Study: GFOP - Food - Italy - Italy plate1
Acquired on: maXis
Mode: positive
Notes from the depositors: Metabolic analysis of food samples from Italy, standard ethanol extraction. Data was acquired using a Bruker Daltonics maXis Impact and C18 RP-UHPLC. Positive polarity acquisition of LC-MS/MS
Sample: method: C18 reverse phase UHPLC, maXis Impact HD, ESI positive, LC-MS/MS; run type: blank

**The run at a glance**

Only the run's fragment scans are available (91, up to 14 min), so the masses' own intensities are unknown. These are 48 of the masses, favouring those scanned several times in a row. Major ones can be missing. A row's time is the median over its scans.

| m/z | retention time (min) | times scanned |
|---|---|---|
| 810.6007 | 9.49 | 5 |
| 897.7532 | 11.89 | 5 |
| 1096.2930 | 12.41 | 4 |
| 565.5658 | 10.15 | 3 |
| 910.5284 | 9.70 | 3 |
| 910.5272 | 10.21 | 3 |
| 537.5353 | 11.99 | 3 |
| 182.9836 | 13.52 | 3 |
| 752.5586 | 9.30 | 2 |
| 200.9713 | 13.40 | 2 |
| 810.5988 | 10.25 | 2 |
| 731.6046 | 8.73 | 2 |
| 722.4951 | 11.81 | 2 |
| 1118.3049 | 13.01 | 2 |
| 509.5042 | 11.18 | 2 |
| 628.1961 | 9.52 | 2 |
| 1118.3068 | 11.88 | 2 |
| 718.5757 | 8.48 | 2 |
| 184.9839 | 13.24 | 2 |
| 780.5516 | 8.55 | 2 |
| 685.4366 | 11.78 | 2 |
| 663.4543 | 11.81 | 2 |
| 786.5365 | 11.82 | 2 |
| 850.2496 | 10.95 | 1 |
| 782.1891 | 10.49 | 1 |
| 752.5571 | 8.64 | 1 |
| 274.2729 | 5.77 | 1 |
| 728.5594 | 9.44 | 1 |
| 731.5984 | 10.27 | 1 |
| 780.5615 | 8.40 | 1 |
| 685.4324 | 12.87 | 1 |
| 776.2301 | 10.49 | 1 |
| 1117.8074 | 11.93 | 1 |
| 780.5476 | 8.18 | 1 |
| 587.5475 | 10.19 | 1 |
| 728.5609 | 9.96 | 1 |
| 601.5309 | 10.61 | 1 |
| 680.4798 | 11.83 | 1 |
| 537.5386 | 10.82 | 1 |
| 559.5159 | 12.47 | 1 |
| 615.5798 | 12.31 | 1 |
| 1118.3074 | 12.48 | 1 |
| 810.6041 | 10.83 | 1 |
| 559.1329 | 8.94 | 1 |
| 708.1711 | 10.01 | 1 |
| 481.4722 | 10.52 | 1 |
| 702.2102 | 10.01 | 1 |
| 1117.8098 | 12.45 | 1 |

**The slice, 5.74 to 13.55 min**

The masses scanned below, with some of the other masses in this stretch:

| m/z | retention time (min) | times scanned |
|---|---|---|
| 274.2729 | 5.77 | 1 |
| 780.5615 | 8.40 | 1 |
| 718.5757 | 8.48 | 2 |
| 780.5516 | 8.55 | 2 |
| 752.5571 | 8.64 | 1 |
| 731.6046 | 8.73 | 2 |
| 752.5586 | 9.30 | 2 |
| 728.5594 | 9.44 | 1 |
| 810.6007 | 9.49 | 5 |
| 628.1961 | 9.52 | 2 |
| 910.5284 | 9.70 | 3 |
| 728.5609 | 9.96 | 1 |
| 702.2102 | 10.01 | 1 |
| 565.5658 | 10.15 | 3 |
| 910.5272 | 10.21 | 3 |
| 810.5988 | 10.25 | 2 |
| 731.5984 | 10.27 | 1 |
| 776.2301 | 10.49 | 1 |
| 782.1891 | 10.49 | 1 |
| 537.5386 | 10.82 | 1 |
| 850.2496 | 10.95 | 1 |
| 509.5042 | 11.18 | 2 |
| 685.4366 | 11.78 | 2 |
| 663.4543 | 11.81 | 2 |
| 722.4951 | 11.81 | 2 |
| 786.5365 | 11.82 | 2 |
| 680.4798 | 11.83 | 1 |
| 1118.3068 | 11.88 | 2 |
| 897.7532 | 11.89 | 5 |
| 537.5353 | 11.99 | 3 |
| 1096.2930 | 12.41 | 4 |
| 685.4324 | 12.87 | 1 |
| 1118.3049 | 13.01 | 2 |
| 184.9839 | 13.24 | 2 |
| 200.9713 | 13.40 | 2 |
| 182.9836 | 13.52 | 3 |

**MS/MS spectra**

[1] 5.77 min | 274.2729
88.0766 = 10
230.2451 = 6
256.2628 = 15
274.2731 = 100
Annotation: Ion C16H36NO2+, likely [M+H]+ of C16H35NO2; structure open. (p = 0.87).
Peaks:
- 88.0766: C4H10NO+
- 256.2628: C16H34NO+ (H2O lost)
- 274.2731: precursor
Structure candidates, most likely first:
- Lauryldiethanolamine, CCCCCCCCCCCCN(CCO)CCO as [M+H]+ 0.34
- Palmitic acid, CCCCCCCCCCCCCCCC(=O)O as [M+NH4]+ 0.05
- other 0.61

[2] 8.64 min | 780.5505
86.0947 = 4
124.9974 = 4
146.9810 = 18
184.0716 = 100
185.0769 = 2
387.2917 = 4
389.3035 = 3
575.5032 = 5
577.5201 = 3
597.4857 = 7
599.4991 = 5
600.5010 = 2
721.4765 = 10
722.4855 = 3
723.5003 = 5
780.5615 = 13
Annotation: Best ion formula, uncertain: C42H80NNaO8P+. (p = 0.62). Likely class: Glycerophospholipids.
Peaks:
- 146.9810: C2H5NaO4P+
- 721.4765: C39H71NaO8P+ (C3H9N lost)

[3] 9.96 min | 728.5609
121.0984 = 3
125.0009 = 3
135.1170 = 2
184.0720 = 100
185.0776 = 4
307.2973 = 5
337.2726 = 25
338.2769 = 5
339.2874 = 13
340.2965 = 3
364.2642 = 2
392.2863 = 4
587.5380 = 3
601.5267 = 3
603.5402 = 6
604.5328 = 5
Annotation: Best ion formula, uncertain: C41H79NO7P+. (p = 0.88). Likely class: Glycerophospholipids. A better scan would help confirm this.
Peaks:
- 184.0720: C5H15NO4P+
- 307.2973: C21H39O+
- 337.2726: C21H37O3+
- 339.2874: C21H39O3+

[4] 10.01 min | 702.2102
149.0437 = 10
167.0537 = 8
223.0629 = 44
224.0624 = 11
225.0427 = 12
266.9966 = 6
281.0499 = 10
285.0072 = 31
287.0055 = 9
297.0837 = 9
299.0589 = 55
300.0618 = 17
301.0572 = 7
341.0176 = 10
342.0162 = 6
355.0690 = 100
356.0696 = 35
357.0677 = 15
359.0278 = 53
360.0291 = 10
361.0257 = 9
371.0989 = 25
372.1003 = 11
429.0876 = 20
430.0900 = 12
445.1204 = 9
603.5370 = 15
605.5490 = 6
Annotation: Likely siloxane background ion. (p = 0.95)

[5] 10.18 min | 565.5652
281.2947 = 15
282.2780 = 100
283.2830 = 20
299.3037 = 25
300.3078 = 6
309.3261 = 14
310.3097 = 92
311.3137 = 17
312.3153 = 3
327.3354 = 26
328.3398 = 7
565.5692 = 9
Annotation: [M+H]+ of C36H72N2O2; a weak lead is N-[2-(hexadecanoylamino)ethyl]octadecanamide, CCCCCCCCCCCCCCCCCC(=O)NCCNC(=O)CCCCCCCCCCCCCCC or something close to it. (p = 0.52). Likely class: Fatty Acyls.
Peaks:
- 281.2947: C18H37N2+
- 282.2780: C18H36NO+
- 299.3037: C18H39N2O+
- 309.3261: C20H41N2+
- 310.3097: C20H40NO+
- 327.3354: C20H43N2O+
- 565.5692: precursor
Structure candidates for C36H72N2O2 [M+H]+, most likely first:
- N-[2-(hexadecanoylamino)ethyl]octadecanamide, CCCCCCCCCCCCCCCCCC(=O)NCCNC(=O)CCCCCCCCCCCCCCC 0.43
- other 0.57

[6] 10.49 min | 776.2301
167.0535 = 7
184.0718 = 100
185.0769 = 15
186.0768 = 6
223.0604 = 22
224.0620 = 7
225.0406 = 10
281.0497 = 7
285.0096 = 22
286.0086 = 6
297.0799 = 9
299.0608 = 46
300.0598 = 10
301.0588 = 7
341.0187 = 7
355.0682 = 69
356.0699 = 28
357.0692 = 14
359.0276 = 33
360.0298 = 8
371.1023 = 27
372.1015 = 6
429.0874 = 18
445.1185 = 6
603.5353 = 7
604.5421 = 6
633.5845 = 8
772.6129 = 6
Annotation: Likely siloxane background ion. (p = 0.95)

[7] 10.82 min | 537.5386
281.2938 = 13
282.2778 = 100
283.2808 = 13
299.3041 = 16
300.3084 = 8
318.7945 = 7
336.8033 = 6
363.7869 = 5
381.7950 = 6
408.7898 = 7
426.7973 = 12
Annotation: [M+H]+ of C34H68N2O2; a weak lead is N-[2-(hexadecanoylamino)ethyl]hexadecanamide, CCCCCCCCCCCCCCCC(=O)NCCNC(=O)CCCCCCCCCCCCCCC or something close to it. (p = 0.66). Likely class: Fatty Acyls.
Peaks:
- 281.2938: C18H37N2+
- 282.2778: C18H36NO+
- 299.3041: C18H39N2O+

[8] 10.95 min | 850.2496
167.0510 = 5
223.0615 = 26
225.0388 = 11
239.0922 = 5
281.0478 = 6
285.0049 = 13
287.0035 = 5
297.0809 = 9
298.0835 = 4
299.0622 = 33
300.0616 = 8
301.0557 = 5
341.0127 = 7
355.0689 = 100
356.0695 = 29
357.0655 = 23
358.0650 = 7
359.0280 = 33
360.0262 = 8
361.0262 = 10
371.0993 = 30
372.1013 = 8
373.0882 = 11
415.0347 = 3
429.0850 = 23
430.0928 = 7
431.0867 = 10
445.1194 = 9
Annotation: Likely siloxane background ion. (p = 0.95)

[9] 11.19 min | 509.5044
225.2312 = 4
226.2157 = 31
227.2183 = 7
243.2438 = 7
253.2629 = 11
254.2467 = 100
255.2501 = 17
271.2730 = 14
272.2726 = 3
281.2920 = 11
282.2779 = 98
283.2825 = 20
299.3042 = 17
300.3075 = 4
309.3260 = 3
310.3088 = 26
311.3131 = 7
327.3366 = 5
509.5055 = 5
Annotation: [M+H]+ of C32H64N2O2; a weak lead is N-[2-(tetradecanoylamino)ethyl]hexadecanamide, CCCCCCCCCCCCCCCC(=O)NCCNC(=O)CCCCCCCCCCCCC or something close to it. (p = 0.50). Likely class: Fatty Acyls.
Peaks:
- 225.2312: C14H29N2+
- 226.2157: C14H28NO+
- 243.2438: C14H31N2O+
- 253.2629: C16H33N2+
- 254.2467: C16H32NO+
- 271.2730: C16H35N2O+
- 281.2920: C18H37N2+
- 282.2779: C18H36NO+
- 299.3042: C18H39N2O+
- 310.3088: C20H40NO+
- 327.3366: C20H43N2O+
- 509.5055: precursor

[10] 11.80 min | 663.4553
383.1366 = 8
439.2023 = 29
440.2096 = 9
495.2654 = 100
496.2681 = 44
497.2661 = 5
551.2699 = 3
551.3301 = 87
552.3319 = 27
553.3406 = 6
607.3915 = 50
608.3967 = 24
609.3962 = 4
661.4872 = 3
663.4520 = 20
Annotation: [M+H]+ of Tris(2,4-di-tert-butylphenyl)phosphate (C42H63O4P); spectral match. CC(C)(C)c1ccc(OP(=O)(Oc2ccc(C(C)(C)C)cc2C(C)(C)C)Oc2ccc(C(C)(C)C)cc2C(C)(C)C)c(C(C)(C)C)c1. Compound class: Organic acids and derivatives > Organic phosphoric acids and derivatives.
Peaks:
- 383.1366: C22H24O4P+
- 439.2023: C26H32O4P+
- 495.2654: C30H40O4P+
- 551.3301: C34H48O4P+
- 553.3406: C34H50O4P+
- 607.3915: C38H56O4P+ (C4H8 lost)
- 663.4520: precursor

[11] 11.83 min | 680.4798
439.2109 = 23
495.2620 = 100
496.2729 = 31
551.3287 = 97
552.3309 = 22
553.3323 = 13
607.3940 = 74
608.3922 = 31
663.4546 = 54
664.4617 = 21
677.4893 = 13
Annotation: Elutes with scan 10, and together they fit one molecule, C42H63O4P, as [M+H]+ there and [M+NH4]+ here. Likely Tris(2,4-di-tert-butylphenyl)phosphate, CC(C)(C)c1ccc(OP(=O)(Oc2ccc(C(C)(C)C)cc2C(C)(C)C)Oc2ccc(C(C)(C)C)cc2C(C)(C)C)c(C(C)(C)C)c1 (C42H63O4P, [M+NH4]+). (p = 0.79). Likely class: Organic phosphoric acids and derivatives.
Peaks:
- 495.2620: C30H40O4P+
- 496.2729: C30H41O4P+•
- 551.3287: C34H48O4P+
- 608.3922: C38H57O4P+•
- 663.4546: C42H64O4P+ (NH3 lost)
- 664.4617: C42H65O4P+•
Structure candidates for C42H63O4P [M+NH4]+, most likely first:
- Tris(2,4-di-tert-butylphenyl)phosphate, CC(C)(C)c1ccc(OP(=O)(Oc2ccc(C(C)(C)C)cc2C(C)(C)C)Oc2ccc(C(C)(C)C)cc2C(C)(C)C)c(C(C)(C)C)c1 0.79
- other 0.21

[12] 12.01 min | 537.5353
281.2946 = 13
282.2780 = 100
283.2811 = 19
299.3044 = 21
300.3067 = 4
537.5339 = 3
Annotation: [M+H]+ of C34H68N2O2; a weak lead is N-[2-(hexadecanoylamino)ethyl]hexadecanamide, CCCCCCCCCCCCCCCC(=O)NCCNC(=O)CCCCCCCCCCCCCCC or something close to it. (p = 0.68). Likely class: Fatty Acyls.
Peaks:
- 281.2946: C18H37N2+
- 282.2780: C18H36NO+
- 299.3044: C18H39N2O+
- 537.5339: precursor

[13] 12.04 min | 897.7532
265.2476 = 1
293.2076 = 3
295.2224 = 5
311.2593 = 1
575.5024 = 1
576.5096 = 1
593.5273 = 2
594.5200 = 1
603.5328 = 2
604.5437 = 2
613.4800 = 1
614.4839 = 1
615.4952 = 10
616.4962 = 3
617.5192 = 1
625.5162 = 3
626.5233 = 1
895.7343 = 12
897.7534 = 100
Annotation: Ion formula C55H102NaO7+; adduct and structure open. (p = 0.92). Likely class: Glycerolipids. A better scan would help confirm this.
Peaks:
- 265.2476: C16H34NaO+
- 293.2076: C16H30NaO3+
- 295.2224: C16H32NaO3+
- 311.2593: C19H35O3+
- 593.5273: C39H70NaO2+
- 604.5437: C39H72O4+•
- 613.4800: C37H66NaO5+
- 625.5162: C39H70NaO4+
- 626.5233: C39H71NaO4+•
- 897.7534: precursor

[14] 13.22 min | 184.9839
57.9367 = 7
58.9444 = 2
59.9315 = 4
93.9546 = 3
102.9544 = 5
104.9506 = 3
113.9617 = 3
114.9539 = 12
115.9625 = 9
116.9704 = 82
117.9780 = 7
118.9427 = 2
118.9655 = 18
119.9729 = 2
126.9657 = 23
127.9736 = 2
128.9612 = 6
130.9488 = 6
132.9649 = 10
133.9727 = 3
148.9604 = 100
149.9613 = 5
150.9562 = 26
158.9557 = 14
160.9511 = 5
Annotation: Likely inorganic or metal-containing ion. (p = 0.80)

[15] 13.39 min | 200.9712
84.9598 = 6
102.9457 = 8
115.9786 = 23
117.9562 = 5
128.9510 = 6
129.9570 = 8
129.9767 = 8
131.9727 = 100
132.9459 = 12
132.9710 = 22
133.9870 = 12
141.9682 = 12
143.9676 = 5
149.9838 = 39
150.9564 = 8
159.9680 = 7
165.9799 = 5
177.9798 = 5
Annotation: Likely inorganic or metal-containing ion. (p = 0.80)

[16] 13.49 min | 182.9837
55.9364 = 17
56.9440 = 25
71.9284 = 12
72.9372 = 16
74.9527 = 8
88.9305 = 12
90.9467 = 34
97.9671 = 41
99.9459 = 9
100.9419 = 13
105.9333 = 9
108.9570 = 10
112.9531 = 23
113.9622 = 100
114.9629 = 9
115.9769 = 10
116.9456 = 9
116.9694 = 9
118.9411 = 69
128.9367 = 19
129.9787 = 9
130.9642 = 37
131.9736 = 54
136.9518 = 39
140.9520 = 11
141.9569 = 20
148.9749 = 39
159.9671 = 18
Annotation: Likely inorganic or metal-containing ion. (p = 0.80)

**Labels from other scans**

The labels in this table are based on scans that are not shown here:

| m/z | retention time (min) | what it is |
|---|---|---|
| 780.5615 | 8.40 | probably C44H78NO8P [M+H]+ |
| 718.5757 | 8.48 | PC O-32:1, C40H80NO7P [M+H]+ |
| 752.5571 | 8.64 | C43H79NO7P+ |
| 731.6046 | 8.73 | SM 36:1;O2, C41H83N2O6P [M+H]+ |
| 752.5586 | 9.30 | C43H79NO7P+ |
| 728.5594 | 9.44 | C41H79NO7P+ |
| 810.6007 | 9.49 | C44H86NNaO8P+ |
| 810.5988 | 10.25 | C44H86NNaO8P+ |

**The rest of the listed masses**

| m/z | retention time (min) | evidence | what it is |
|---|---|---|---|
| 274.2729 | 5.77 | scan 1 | probably C16H35NO2 [M+H]+ |
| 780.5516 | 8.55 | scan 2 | tentatively C42H80NNaO8P+ |
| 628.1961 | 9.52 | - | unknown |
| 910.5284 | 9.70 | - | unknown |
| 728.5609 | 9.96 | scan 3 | tentatively C41H79NO7P+ |
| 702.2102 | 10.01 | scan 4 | probably a siloxane background ion |
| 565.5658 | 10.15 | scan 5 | tentatively N-[2-(hexadecanoylamino)ethyl]octadecanamide or an isomer, C36H72N2O2 [M+H]+, usually a lab contaminant |
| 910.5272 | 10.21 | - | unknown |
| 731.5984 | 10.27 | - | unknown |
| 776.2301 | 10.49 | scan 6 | probably a siloxane background ion |
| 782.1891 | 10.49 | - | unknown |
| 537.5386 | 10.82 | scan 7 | tentatively N-[2-(hexadecanoylamino)ethyl]hexadecanamide or an isomer, C34H68N2O2 [M+H]+, usually a lab contaminant |
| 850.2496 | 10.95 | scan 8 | probably a siloxane background ion |
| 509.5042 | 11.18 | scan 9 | tentatively N-[2-(tetradecanoylamino)ethyl]hexadecanamide or an isomer, C32H64N2O2 [M+H]+, usually a lab contaminant |
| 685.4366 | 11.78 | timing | probably [M+Na]+ of the molecule that gives 663.4543 (putatively Tris(2,4-di-tert-butylphenyl)phosphate), usually a lab contaminant |
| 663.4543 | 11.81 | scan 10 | putatively Tris(2,4-di-tert-butylphenyl)phosphate, C42H63O4P [M+H]+, usually a lab contaminant |
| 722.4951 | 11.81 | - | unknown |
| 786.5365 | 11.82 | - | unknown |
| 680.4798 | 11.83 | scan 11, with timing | probably [M+NH4]+ of the molecule that gives 663.4543 (putatively Tris(2,4-di-tert-butylphenyl)phosphate), usually a lab contaminant |
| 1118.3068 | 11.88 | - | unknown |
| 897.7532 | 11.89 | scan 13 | probably C55H102NaO7+ |
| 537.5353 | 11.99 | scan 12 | tentatively N-[2-(hexadecanoylamino)ethyl]hexadecanamide or an isomer, C34H68N2O2 [M+H]+, usually a lab contaminant |
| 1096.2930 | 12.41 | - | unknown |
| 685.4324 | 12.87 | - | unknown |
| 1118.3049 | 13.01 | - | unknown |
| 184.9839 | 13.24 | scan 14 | probably an inorganic or metal-containing ion |
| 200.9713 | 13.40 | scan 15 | probably an inorganic or metal-containing ion |
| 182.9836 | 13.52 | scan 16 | probably an inorganic or metal-containing ion |

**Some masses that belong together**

- At 11.81 min, 3 masses probably come from one molecule, putatively Tris(2,4-di-tert-butylphenyl)phosphate (C42H63O4P), usually a lab contaminant: 663.4543 [M+H]+, 685.4366 [M+Na]+ and 680.4798 [M+NH4]+.